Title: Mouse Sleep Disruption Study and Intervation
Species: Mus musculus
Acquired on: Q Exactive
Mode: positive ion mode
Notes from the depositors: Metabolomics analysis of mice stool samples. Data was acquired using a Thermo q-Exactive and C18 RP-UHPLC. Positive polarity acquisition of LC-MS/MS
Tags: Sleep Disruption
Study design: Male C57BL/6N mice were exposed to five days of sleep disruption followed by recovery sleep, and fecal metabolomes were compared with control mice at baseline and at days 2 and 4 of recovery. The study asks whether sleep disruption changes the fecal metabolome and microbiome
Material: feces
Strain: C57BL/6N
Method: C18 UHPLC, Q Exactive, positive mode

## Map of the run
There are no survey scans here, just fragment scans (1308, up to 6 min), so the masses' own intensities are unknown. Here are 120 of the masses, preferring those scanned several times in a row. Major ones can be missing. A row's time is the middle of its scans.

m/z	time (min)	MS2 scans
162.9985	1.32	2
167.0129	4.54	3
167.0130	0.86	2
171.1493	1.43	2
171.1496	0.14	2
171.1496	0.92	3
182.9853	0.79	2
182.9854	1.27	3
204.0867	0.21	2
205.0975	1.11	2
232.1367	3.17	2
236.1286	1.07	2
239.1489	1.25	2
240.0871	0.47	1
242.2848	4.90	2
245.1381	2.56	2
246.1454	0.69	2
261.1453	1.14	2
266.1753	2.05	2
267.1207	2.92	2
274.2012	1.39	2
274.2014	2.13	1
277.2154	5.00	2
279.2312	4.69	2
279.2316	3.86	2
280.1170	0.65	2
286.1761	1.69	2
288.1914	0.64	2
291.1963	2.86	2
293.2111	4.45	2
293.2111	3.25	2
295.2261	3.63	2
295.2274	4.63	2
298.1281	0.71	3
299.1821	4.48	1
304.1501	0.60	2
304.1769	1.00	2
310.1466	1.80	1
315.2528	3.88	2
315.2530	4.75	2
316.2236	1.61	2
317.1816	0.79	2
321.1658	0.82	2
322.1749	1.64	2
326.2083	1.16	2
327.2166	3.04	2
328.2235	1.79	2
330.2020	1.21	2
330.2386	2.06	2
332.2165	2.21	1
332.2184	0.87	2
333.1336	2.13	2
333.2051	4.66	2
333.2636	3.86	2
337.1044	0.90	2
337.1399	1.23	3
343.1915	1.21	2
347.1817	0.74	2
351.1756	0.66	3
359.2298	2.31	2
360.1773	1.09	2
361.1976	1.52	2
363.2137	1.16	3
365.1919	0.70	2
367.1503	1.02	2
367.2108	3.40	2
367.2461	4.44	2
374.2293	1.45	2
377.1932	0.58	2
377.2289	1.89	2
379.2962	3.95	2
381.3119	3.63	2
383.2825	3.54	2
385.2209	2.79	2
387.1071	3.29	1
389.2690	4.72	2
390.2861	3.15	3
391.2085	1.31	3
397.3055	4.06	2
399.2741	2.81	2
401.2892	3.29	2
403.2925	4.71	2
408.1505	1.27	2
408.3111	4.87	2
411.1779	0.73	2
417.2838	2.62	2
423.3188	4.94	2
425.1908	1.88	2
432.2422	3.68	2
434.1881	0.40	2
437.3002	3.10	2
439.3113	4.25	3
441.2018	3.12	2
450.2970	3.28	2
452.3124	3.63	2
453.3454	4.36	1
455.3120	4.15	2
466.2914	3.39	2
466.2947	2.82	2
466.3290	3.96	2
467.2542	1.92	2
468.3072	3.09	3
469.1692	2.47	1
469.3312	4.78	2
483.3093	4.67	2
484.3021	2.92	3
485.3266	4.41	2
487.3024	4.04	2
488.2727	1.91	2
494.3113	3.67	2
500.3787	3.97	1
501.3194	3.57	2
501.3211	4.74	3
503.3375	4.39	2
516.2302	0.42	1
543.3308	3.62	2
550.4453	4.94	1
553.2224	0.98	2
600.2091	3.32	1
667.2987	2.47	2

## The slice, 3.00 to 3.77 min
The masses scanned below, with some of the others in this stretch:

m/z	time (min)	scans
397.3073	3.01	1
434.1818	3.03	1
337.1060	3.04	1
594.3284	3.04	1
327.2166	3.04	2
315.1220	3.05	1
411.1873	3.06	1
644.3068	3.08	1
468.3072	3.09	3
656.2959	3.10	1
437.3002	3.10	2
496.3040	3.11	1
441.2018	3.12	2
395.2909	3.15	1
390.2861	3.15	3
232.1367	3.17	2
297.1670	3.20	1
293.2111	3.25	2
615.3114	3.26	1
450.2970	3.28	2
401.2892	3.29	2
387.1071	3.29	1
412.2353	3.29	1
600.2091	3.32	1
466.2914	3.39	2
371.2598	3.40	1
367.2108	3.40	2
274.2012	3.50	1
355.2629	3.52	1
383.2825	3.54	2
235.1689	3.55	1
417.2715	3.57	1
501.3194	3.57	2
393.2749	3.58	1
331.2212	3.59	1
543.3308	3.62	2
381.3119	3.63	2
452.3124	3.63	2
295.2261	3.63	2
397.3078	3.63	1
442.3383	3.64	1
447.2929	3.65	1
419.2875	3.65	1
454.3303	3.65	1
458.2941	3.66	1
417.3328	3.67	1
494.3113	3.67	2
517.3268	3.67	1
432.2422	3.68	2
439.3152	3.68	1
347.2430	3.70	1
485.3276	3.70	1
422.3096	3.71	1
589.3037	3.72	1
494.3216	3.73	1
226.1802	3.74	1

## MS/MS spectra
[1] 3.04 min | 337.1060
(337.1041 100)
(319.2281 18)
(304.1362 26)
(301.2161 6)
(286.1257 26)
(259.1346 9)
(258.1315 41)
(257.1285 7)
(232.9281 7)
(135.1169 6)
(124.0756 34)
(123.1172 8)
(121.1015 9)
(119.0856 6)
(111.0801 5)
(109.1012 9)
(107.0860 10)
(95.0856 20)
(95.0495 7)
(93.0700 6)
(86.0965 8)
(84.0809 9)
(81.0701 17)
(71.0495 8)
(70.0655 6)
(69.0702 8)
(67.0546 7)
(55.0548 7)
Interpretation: By mass alone: 135.1169 C10H15+, 123.1172 C9H15+, 121.1015 C9H13+, 119.0856 C9H11+, 109.1012 C8H13+, 107.0860 C8H11+, 95.0856 C7H11+, 95.0495 C6H7O+, 93.0700 C7H9+, 86.0965 C5H12N+, 84.0809 C5H10N+, 81.0701 C6H9+, 71.0495 C4H7O+, 70.0655 C4H8N+, 69.0702 C5H9+, 67.0546 C5H7+, 55.0548 C4H7+. Possible markers: 86.0965 (leucine or isoleucine immonium), 84.0809 (lysine or pipecolate immonium).

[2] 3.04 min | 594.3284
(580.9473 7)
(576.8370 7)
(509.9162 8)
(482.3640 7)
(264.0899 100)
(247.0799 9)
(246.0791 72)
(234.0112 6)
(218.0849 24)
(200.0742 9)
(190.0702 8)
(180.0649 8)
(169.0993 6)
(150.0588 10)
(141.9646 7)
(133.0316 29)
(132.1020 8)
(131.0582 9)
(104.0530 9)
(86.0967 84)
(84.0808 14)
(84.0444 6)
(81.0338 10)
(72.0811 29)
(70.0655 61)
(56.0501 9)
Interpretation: Ranked ion formulas (unconfirmed): C28H52NO10S+ 0.13. By mass alone: 86.0967 C5H12N+, 84.0808 C5H10N+, 84.0444 C4H6NO+, 72.0811 C4H10N+, 70.0655 C4H8N+, 56.0501 C3H6N+. Possible markers: 86.0967 (leucine or isoleucine immonium), 70.0655 (proline immonium).

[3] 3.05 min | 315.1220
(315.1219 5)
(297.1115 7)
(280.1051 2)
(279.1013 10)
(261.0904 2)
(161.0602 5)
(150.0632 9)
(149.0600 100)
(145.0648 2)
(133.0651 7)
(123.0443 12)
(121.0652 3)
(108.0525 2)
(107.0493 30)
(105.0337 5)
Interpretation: C18H19O5+; most likely C18H18O5 as [M+H]+. No structure assigned.
Annotated peaks: 315.1219 precursor; 297.1115 C18H17O4+ (loss of H2O); 279.1013 C18H15O3+ (loss of 2 H2O); 161.0602 C10H9O2+; 149.0600 C9H9O2+; 133.0651 C9H9O+; 123.0443 C7H7O2+; 107.0493 C7H7O+; 105.0337 C7H5O+
Possible structures for C18H18O5 [M+H]+ (probability): 4-Hydroxyenterolactone, O=C1OCC(Cc2cccc(O)c2)C1Cc1ccc(O)c(O)c1: 0.23; 4'-Hydroxyenterolactone, O=C1OCC(Cc2ccc(O)c(O)c2)C1Cc1cccc(O)c1: 0.20; 5-Hydroxyenterolactone, O=C1OCC(Cc2cccc(O)c2)C1Cc1cc(O)cc(O)c1: 0.06; 2'-Hydroxyenterolactone, O=C1OCC(Cc2cccc(O)c2O)C1Cc1cccc(O)c1: 0.05; other: 0.46

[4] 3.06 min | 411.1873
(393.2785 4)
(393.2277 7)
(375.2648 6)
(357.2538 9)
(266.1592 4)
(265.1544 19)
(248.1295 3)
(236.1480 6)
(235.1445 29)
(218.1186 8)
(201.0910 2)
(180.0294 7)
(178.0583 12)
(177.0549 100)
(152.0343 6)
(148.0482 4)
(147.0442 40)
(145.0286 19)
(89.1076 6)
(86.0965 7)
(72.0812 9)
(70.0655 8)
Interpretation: By mass alone: 89.1076 C4H13N2+, 86.0965 C5H12N+, 72.0812 C4H10N+, 70.0655 C4H8N+.

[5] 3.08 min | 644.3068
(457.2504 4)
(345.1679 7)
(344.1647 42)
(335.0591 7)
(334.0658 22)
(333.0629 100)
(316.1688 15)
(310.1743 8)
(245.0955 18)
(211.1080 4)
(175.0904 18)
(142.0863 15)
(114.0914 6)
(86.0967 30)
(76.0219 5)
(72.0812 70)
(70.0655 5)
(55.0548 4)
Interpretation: By mass alone: 86.0967 C5H12N+, 72.0812 C4H10N+, 70.0655 C4H8N+. Possible markers: 86.0967 (leucine or isoleucine immonium).

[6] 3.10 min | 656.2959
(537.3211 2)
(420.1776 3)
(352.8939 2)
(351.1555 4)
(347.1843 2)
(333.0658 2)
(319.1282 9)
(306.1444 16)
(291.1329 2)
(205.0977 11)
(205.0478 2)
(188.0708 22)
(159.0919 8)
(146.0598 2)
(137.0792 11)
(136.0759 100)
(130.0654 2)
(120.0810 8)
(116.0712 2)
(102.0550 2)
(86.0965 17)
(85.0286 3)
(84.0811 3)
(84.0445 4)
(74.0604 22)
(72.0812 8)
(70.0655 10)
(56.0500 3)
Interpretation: By mass alone: 159.0919 C10H11N2+, 120.0810 C8H10N+, 86.0965 C5H12N+, 74.0604 C3H8NO+, 72.0812 C4H10N+, 70.0655 C4H8N+. Possible markers: 86.0965 (leucine or isoleucine immonium).

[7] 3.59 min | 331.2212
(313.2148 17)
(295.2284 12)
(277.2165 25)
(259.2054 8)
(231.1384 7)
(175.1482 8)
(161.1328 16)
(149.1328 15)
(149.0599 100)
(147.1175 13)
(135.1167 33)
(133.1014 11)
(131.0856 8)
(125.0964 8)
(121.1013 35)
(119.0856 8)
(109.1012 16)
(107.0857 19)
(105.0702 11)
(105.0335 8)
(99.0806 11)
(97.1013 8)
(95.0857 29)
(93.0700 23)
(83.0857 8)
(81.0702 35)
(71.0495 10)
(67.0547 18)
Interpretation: Ranked ion formulas (unconfirmed): C16H31N2O5+ 0.09. By mass alone: 161.1328 C12H17+, 149.1328 C11H17+, 147.1175 C11H15+, 135.1167 C10H15+, 133.1014 C10H13+, 131.0856 C10H11+, 121.1013 C9H13+, 119.0856 C9H11+, 109.1012 C8H13+, 107.0857 C8H11+, 105.0702 C8H9+, 97.1013 C7H13+, 95.0857 C7H11+, 93.0700 C7H9+, 83.0857 C6H11+, 81.0702 C6H9+, 71.0495 C4H7O+, 67.0547 C5H7+.

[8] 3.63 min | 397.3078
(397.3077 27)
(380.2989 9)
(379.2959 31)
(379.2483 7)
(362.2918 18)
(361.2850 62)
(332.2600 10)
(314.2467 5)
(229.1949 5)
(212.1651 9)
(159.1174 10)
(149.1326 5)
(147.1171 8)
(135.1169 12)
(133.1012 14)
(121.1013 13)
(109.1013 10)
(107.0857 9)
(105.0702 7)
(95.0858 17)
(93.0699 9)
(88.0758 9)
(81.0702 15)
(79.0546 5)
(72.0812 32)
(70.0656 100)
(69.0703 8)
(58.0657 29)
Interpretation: C22H41N2O4+; most likely C22H40N2O4 as [M+H]+. No structure assigned.
Annotated peaks: 397.3077 precursor; 379.2959 C22H39N2O3+ (loss of H2O); 362.2918 C22H38N2O2+•; 361.2850 C22H37N2O2+ (loss of 2 H2O); 332.2600 C21H34NO2+; 314.2467 C21H32NO+; 212.1651 C12H22NO2+; 159.1174 C12H15+; 149.1326 C11H17+; 147.1171 C11H15+; 135.1169 C10H15+; 133.1012 C10H13+; 121.1013 C9H13+; 109.1013 C8H13+; 107.0857 C8H11+; 105.0702 C8H9+; 95.0858 C7H11+; 93.0699 C7H9+; 88.0758 C4H10NO+; 81.0702 C6H9+; 79.0546 C6H7+; 72.0812 C4H10N+; 70.0656 C4H8N+; 69.0703 C5H9+; 58.0657 C3H8N+

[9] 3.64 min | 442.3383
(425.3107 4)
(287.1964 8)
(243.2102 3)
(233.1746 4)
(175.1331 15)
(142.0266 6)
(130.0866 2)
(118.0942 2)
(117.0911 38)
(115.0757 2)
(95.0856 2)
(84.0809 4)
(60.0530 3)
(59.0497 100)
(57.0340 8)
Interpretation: [M+NH4]+ of C21H44O8, probably PPG (7), CC(O)COC(C)COC(C)COC(C)COC(C)COC(C)COC(C)CO. Likely class: Organooxygen compounds.
Annotated peaks: 175.1331 C9H19O3+; 117.0911 C6H13O2+; 59.0497 C3H7O+; 57.0340 C3H5O+
Possible structures for C21H44O8 [M+NH4]+ (probability): PPG (7), CC(O)COC(C)COC(C)COC(C)COC(C)COC(C)COC(C)CO: 0.85; CC(O)COCC(C)OCC(C)OCC(C)OCC(C)OCC(C)OCC(C)O: 0.03; other: 0.12

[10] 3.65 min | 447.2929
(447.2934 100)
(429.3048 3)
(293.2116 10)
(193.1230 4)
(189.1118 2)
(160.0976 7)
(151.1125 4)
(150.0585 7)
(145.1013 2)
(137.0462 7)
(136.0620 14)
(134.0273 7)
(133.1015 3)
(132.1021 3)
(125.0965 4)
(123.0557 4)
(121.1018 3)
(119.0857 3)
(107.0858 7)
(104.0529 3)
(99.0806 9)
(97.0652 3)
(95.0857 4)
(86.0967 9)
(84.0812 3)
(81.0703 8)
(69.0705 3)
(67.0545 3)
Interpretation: Elutes with scan 9, and together they fit one molecule, C21H44O8, as [M+NH4]+ there and [M+Na]+ here. Without that clue: By mass alone: 160.0976 C7H14NO3+, 151.1125 C10H15O+, 145.1013 C11H13+, 133.1015 C10H13+, 125.0965 C8H13O+, 123.0557 C6H7N2O+, 121.1018 C9H13+, 119.0857 C9H11+, 107.0858 C8H11+, 97.0652 C6H9O+, 95.0857 C7H11+, 86.0967 C5H12N+, 84.0812 C5H10N+, 81.0703 C6H9+, 69.0705 C5H9+, 67.0545 C5H7+. Possible markers: 86.0967 (leucine or isoleucine immonium), 84.0812 (lysine or pipecolate immonium).

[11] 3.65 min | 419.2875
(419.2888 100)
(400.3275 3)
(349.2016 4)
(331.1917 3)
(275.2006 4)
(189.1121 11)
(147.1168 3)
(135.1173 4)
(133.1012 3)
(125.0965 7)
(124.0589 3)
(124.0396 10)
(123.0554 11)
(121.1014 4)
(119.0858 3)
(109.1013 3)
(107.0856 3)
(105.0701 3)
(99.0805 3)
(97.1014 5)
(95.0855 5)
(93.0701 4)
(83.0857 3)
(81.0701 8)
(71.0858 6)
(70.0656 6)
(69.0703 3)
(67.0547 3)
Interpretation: Comes out with scan 8, and together they fit one molecule, C22H40N2O4, as [M+H]+ there and [M+Na]+ here. The ion is then C22H40N2NaO4+.
Annotated peaks: 419.2888 precursor; 275.2006 C18H27O2+; 189.1121 C9H17O4+; 147.1168 C11H15+; 135.1173 C10H15+; 133.1012 C10H13+; 125.0965 C8H13O+; 124.0396 C6H6NO2+; 123.0554 C6H7N2O+; 121.1014 C9H13+; 119.0858 C9H11+; 109.1013 C8H13+; 107.0856 C8H11+; 105.0701 C8H9+; 99.0805 C6H11O+; 97.1014 C7H13+; 95.0855 C7H11+; 93.0701 C7H9+; 83.0857 C6H11+; 81.0701 C6H9+; 71.0858 C5H11+; 70.0656 C4H8N+; 69.0703 C5H9+; 67.0547 C5H7+

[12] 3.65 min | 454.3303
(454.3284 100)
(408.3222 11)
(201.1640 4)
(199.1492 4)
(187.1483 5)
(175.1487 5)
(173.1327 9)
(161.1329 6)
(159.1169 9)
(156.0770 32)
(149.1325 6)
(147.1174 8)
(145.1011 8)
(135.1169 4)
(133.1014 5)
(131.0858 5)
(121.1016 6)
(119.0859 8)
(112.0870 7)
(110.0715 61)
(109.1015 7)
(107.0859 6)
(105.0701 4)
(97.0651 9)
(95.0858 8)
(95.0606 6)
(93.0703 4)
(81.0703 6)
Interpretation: Ranked ion formulas (unconfirmed): C24H44N3O5+ 0.20. By mass alone: 173.1327 C13H17+, 161.1329 C12H17+, 159.1169 C12H15+, 149.1325 C11H17+, 147.1174 C11H15+, 145.1011 C11H13+, 135.1169 C10H15+, 133.1014 C10H13+, 131.0858 C10H11+, 121.1016 C9H13+, 119.0859 C9H11+, 109.1015 C8H13+, 107.0859 C8H11+, 105.0701 C8H9+, 95.0858 C7H11+, 95.0606 C5H7N2+, 93.0703 C7H9+, 81.0703 C6H9+.

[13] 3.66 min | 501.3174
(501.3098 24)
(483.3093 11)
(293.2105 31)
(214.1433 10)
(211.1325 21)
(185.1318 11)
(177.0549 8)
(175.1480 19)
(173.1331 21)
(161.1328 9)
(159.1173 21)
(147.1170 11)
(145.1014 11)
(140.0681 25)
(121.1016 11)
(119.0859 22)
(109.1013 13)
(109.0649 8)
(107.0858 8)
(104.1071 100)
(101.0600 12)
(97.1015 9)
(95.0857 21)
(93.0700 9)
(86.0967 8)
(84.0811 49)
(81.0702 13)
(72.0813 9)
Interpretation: Ranked ion formulas (unconfirmed): C25H45N2O8+ 0.61. The first would be C25H44N2O8 as [M+H]+. Under C25H45N2O8+: peaks explained: 483.3093 C25H43N2O7+, 293.2105 C18H29O3+, 214.1433 C11H20NO3+, 211.1325 C12H19O3+, 185.1318 C14H17+, 177.0549 C10H9O3+, 175.1480 C13H19+, 173.1331 C13H17+, 161.1328 C12H17+, 159.1173 C12H15+, 147.1170 C11H15+, 145.1014 C11H13+, 121.1016 C9H13+, 119.0859 C9H11+, 109.1013 C8H13+, 109.0649 C7H9O+, 107.0858 C8H11+, 104.1071 C5H14NO+, 101.0600 C5H9O2+, 97.1015 C7H13+, 95.0857 C7H11+, 93.0700 C7H9+, 86.0967 C5H12N+, 84.0811 C5H10N+, 81.0702 C6H9+, 72.0813 C4H10N+. Neutral losses: H2O to 483.3093.

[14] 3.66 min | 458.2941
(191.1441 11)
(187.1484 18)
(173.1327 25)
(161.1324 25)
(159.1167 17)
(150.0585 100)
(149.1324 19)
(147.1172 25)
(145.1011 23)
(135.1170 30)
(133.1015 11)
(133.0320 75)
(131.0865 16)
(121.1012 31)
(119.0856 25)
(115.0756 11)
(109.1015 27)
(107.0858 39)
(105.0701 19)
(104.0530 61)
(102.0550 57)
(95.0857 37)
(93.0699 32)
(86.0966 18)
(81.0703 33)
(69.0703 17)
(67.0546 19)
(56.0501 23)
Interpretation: Ion formula probably C24H44NO5S+.
Annotated peaks: 191.1441 C13H19O+; 187.1484 C14H19+; 173.1327 C13H17+; 161.1324 C12H17+; 159.1167 C12H15+; 150.0585 C5H12NO2S+; 149.1324 C11H17+; 147.1172 C11H15+; 145.1011 C11H13+; 135.1170 C10H15+; 133.1015 C10H13+; 133.0320 C5H9O2S+; 131.0865 C10H11+; 121.1012 C9H13+; 119.0856 C9H11+; 115.0756 C6H11O2+; 109.1015 C8H13+; 107.0858 C8H11+; 105.0701 C8H9+; 104.0530 C4H10NS+; 102.0550 C4H8NO2+; 95.0857 C7H11+; 93.0699 C7H9+; 86.0966 C5H12N+; 81.0703 C6H9+; 69.0703 C5H9+; 67.0546 C5H7+; 56.0501 C3H6N+

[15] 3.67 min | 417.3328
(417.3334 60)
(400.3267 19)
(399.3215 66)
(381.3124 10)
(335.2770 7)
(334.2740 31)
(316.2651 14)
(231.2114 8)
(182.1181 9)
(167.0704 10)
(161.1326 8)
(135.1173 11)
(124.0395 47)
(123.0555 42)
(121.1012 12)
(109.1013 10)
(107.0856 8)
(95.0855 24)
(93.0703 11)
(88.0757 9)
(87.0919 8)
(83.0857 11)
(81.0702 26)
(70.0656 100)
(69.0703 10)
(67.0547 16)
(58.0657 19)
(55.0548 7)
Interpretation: Ion formula probably C22H45N2O5+. This ion alone may not settle the call.
Annotated peaks: 417.3334 precursor; 399.3215 C22H43N2O4+ (loss of H2O); 381.3124 C22H41N2O3+ (loss of 2 H2O); 334.2740 C21H36NO2+; 316.2651 C21H34NO+; 182.1181 C10H16NO2+; 167.0704 C9H11O3+; 161.1326 C12H17+; 135.1173 C10H15+; 124.0395 C6H6NO2+; 123.0555 C6H7N2O+; 121.1012 C9H13+; 109.1013 C8H13+; 107.0856 C8H11+; 95.0855 C7H11+; 93.0703 C7H9+; 88.0757 C4H10NO+; 87.0919 C4H11N2+; 83.0857 C6H11+; 81.0702 C6H9+; 70.0656 C4H8N+; 69.0703 C5H9+; 67.0547 C5H7+; 58.0657 C3H8N+; 55.0548 C4H7+

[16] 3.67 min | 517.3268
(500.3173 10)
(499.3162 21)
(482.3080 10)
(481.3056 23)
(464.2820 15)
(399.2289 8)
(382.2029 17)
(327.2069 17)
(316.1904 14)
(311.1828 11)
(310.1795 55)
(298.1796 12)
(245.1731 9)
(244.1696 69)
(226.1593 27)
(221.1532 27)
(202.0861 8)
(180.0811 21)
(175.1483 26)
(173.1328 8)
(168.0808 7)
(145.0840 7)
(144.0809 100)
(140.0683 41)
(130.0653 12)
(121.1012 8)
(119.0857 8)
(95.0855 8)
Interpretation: Neutral losses: H2O to 499.3162, 2 H2O to 481.3056. By mass alone: 173.1328 C13H17+, 144.0809 C10H10N+, 130.0653 C9H8N+, 121.1012 C9H13+, 119.0857 C9H11+, 95.0855 C7H11+.

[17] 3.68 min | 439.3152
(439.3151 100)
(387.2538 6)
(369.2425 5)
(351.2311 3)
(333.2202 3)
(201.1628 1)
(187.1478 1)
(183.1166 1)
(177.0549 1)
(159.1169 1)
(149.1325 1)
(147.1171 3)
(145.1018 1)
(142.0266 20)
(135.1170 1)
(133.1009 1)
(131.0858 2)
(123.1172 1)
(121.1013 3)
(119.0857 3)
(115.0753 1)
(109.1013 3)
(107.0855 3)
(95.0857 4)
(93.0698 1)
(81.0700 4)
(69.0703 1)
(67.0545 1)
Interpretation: By mass alone: 159.1169 C12H15+, 149.1325 C11H17+, 147.1171 C11H15+, 145.1018 C11H13+, 135.1170 C10H15+, 131.0858 C10H11+, 123.1172 C9H15+, 121.1013 C9H13+, 119.0857 C9H11+, 109.1013 C8H13+, 107.0855 C8H11+, 95.0857 C7H11+, 93.0698 C7H9+, 81.0700 C6H9+, 67.0545 C5H7+.

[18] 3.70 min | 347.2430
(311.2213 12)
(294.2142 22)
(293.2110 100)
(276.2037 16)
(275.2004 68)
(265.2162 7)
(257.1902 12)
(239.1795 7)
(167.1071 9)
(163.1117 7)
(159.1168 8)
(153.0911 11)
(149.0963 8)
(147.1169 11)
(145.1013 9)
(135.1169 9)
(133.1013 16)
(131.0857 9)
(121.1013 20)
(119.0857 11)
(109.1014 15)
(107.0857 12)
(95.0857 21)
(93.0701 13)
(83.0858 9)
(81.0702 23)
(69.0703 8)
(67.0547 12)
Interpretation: C18H35O6+; most likely C18H34O6 as [M+H]+. No structure assigned.
Annotated peaks: 311.2213 C18H31O4+ (loss of 2 H2O); 293.2110 C18H29O3+ (loss of 3 H2O); 275.2004 C18H27O2+; 265.2162 C17H29O2+; 257.1902 C18H25O+; 167.1071 C10H15O2+; 163.1117 C11H15O+; 159.1168 C12H15+; 153.0911 C9H13O2+; 149.0963 C10H13O+; 147.1169 C11H15+; 145.1013 C11H13+; 135.1169 C10H15+; 133.1013 C10H13+; 131.0857 C10H11+; 121.1013 C9H13+; 119.0857 C9H11+; 109.1014 C8H13+; 107.0857 C8H11+; 95.0857 C7H11+; 93.0701 C7H9+; 83.0858 C6H11+; 81.0702 C6H9+; 69.0703 C5H9+; 67.0547 C5H7+

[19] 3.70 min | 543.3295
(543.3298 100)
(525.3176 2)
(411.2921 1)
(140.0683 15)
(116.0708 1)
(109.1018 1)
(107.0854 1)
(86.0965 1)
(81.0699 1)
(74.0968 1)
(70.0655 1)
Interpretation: Ion formula C30H48NaO7+; adduct and structure open. This ion alone may not settle the call.

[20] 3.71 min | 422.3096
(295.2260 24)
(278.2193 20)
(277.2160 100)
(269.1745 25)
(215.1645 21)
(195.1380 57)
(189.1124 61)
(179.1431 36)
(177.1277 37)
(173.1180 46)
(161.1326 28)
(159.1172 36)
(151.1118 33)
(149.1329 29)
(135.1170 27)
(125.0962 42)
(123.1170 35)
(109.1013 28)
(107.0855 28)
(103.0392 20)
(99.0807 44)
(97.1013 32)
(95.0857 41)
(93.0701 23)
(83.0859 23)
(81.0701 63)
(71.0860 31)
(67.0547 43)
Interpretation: Likely the lipid MG 18:1;O3 (C21H40O7, [M+NH4]+).
Annotated peaks: 295.2260 C18H31O3+; 277.2160 C18H29O2+; 215.1645 C12H23O3+; 195.1380 C12H19O2+; 189.1124 C9H17O4+; 179.1431 C12H19O+; 177.1277 C12H17O+; 173.1180 C9H17O3+; 161.1326 C12H17+; 159.1172 C12H15+; 151.1118 C10H15O+; 149.1329 C11H17+; 135.1170 C10H15+; 125.0962 C8H13O+; 123.1170 C9H15+; 109.1013 C8H13+; 107.0855 C8H11+; 103.0392 C4H7O3+; 99.0807 C6H11O+; 97.1013 C7H13+; 95.0857 C7H11+; 93.0701 C7H9+; 83.0859 C6H11+; 81.0701 C6H9+; 71.0860 C5H11+; 67.0547 C5H7+

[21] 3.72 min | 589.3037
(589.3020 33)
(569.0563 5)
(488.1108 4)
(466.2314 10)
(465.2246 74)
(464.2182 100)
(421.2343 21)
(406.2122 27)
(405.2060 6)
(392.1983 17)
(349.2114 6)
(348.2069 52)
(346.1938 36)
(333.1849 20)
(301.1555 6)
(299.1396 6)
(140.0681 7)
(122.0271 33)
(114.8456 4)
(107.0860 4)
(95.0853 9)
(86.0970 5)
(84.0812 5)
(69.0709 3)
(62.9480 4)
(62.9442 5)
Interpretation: C33H41N4O6+; most likely C33H40N4O6 as [M+H]+. No structure assigned. Likely class: Tetrapyrroles and derivatives.
Annotated peaks: 589.3020 precursor; 466.2314 C26H32N3O5+; 465.2246 C26H31N3O5+•; 464.2182 C26H30N3O5+; 421.2343 C22H33N2O6+; 406.2122 C24H28N3O3+; 405.2060 C26H29O4+; 392.1983 C23H26N3O3+; 348.2069 C22H26N3O+; 333.1849 C23H25O2+; 301.1555 C17H21N2O3+; 299.1396 C17H19N2O3+; 95.0853 C7H11+; 86.0970 C5H12N+; 84.0812 C5H10N+
Possible structures for C33H40N4O6 [M+H]+ (probability): CC=C1C(=CC2=NC(=Cc3[nH]c(CC4NC(=O)C(CC)=C4C)c(C)c3CCC(=O)O)C(CCC(=O)O)=C2C)NC(=O)C1C (in silico): 0.13; other: 0.87

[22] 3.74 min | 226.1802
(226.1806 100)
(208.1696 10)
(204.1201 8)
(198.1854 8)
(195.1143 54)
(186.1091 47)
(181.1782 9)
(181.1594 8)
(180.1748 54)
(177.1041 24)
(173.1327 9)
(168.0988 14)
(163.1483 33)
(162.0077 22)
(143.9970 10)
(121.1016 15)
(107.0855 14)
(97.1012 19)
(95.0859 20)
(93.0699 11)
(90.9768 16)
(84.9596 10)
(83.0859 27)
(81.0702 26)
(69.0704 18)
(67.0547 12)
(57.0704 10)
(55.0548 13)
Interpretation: Ion formula probably C13H24NO2+.
Annotated peaks: 226.1806 precursor; 208.1696 C13H22NO+ (loss of H2O); 198.1854 C12H24NO+ (loss of CO); 181.1594 C12H21O+ (loss of CH3NO); 180.1748 C12H22N+ (loss of CH2O2); 173.1327 C13H17+ (loss of 2 H2O + NH3); 163.1483 C12H19+ (loss of CH5NO2); 121.1016 C9H13+; 107.0855 C8H11+; 97.1012 C7H13+; 95.0859 C7H11+; 93.0699 C7H9+; 83.0859 C6H11+; 81.0702 C6H9+; 69.0704 C5H9+; 67.0547 C5H7+; 57.0704 C4H9+; 55.0548 C4H7+

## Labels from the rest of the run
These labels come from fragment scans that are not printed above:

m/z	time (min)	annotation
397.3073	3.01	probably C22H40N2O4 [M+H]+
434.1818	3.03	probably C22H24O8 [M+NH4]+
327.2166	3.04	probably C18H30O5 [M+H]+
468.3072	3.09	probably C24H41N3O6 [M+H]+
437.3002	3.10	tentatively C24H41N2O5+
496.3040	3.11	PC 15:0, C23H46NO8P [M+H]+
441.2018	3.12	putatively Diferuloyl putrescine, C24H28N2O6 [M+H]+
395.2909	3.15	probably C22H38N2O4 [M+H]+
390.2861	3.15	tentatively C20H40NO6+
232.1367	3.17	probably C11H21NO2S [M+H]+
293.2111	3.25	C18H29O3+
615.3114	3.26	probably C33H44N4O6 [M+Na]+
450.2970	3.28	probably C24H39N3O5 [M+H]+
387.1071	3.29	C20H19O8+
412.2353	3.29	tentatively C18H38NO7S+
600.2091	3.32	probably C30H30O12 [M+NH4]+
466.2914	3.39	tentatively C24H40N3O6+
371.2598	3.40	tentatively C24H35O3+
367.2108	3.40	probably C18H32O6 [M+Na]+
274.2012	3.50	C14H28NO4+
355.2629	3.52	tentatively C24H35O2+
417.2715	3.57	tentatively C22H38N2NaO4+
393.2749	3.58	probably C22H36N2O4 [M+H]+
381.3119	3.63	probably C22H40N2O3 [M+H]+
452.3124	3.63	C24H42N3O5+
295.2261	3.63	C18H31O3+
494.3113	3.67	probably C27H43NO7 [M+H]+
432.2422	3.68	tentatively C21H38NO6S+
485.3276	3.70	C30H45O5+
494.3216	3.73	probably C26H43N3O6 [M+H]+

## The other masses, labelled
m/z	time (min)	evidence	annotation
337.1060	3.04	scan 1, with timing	probably [M+Na]+ of the molecule that gives 315.1220 (C18H18O5)
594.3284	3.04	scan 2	unknown
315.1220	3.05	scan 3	probably C18H18O5 [M+H]+
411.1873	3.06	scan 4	unknown
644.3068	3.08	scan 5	unknown
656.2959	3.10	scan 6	unknown
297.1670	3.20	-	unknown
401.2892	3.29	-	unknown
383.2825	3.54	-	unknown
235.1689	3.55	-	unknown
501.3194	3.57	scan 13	unknown
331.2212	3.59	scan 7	unknown
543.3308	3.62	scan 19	probably C30H48NaO7+
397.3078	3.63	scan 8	probably C22H40N2O4 [M+H]+
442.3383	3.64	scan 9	likely PPG (7), C21H44O8 [M+NH4]+, usually a lab contaminant
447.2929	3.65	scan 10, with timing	probably [M+Na]+ of the molecule that gives 442.3383 (likely PPG (7)), usually a lab contaminant
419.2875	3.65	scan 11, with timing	probably [M+Na]+ of the molecule that gives 397.3078 (C22H40N2O4)
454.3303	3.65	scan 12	unknown
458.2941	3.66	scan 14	tentatively C24H44NO5S+
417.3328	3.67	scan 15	tentatively C22H45N2O5+
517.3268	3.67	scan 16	unknown
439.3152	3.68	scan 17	unknown
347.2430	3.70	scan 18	probably C18H34O6 [M+H]+
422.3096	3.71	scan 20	likely MG 18:1;O3, C21H40O7 [M+NH4]+
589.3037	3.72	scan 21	probably C33H40N4O6 [M+H]+
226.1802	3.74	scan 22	tentatively C13H24NO2+

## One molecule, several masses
- At 3.05 min, 2 masses probably come from one molecule, C18H18O5: 315.1220 [M+H]+ and 337.1060 [M+Na]+.
- At 3.63 min, 2 masses probably come from one molecule, C22H40N2O4: 397.3078 [M+H]+ and 419.2875 [M+Na]+.
- At 3.64 min, 2 masses probably come from one molecule, likely PPG (7) (C21H44O8), usually a lab contaminant: 442.3383 [M+NH4]+ and 447.2929 [M+Na]+.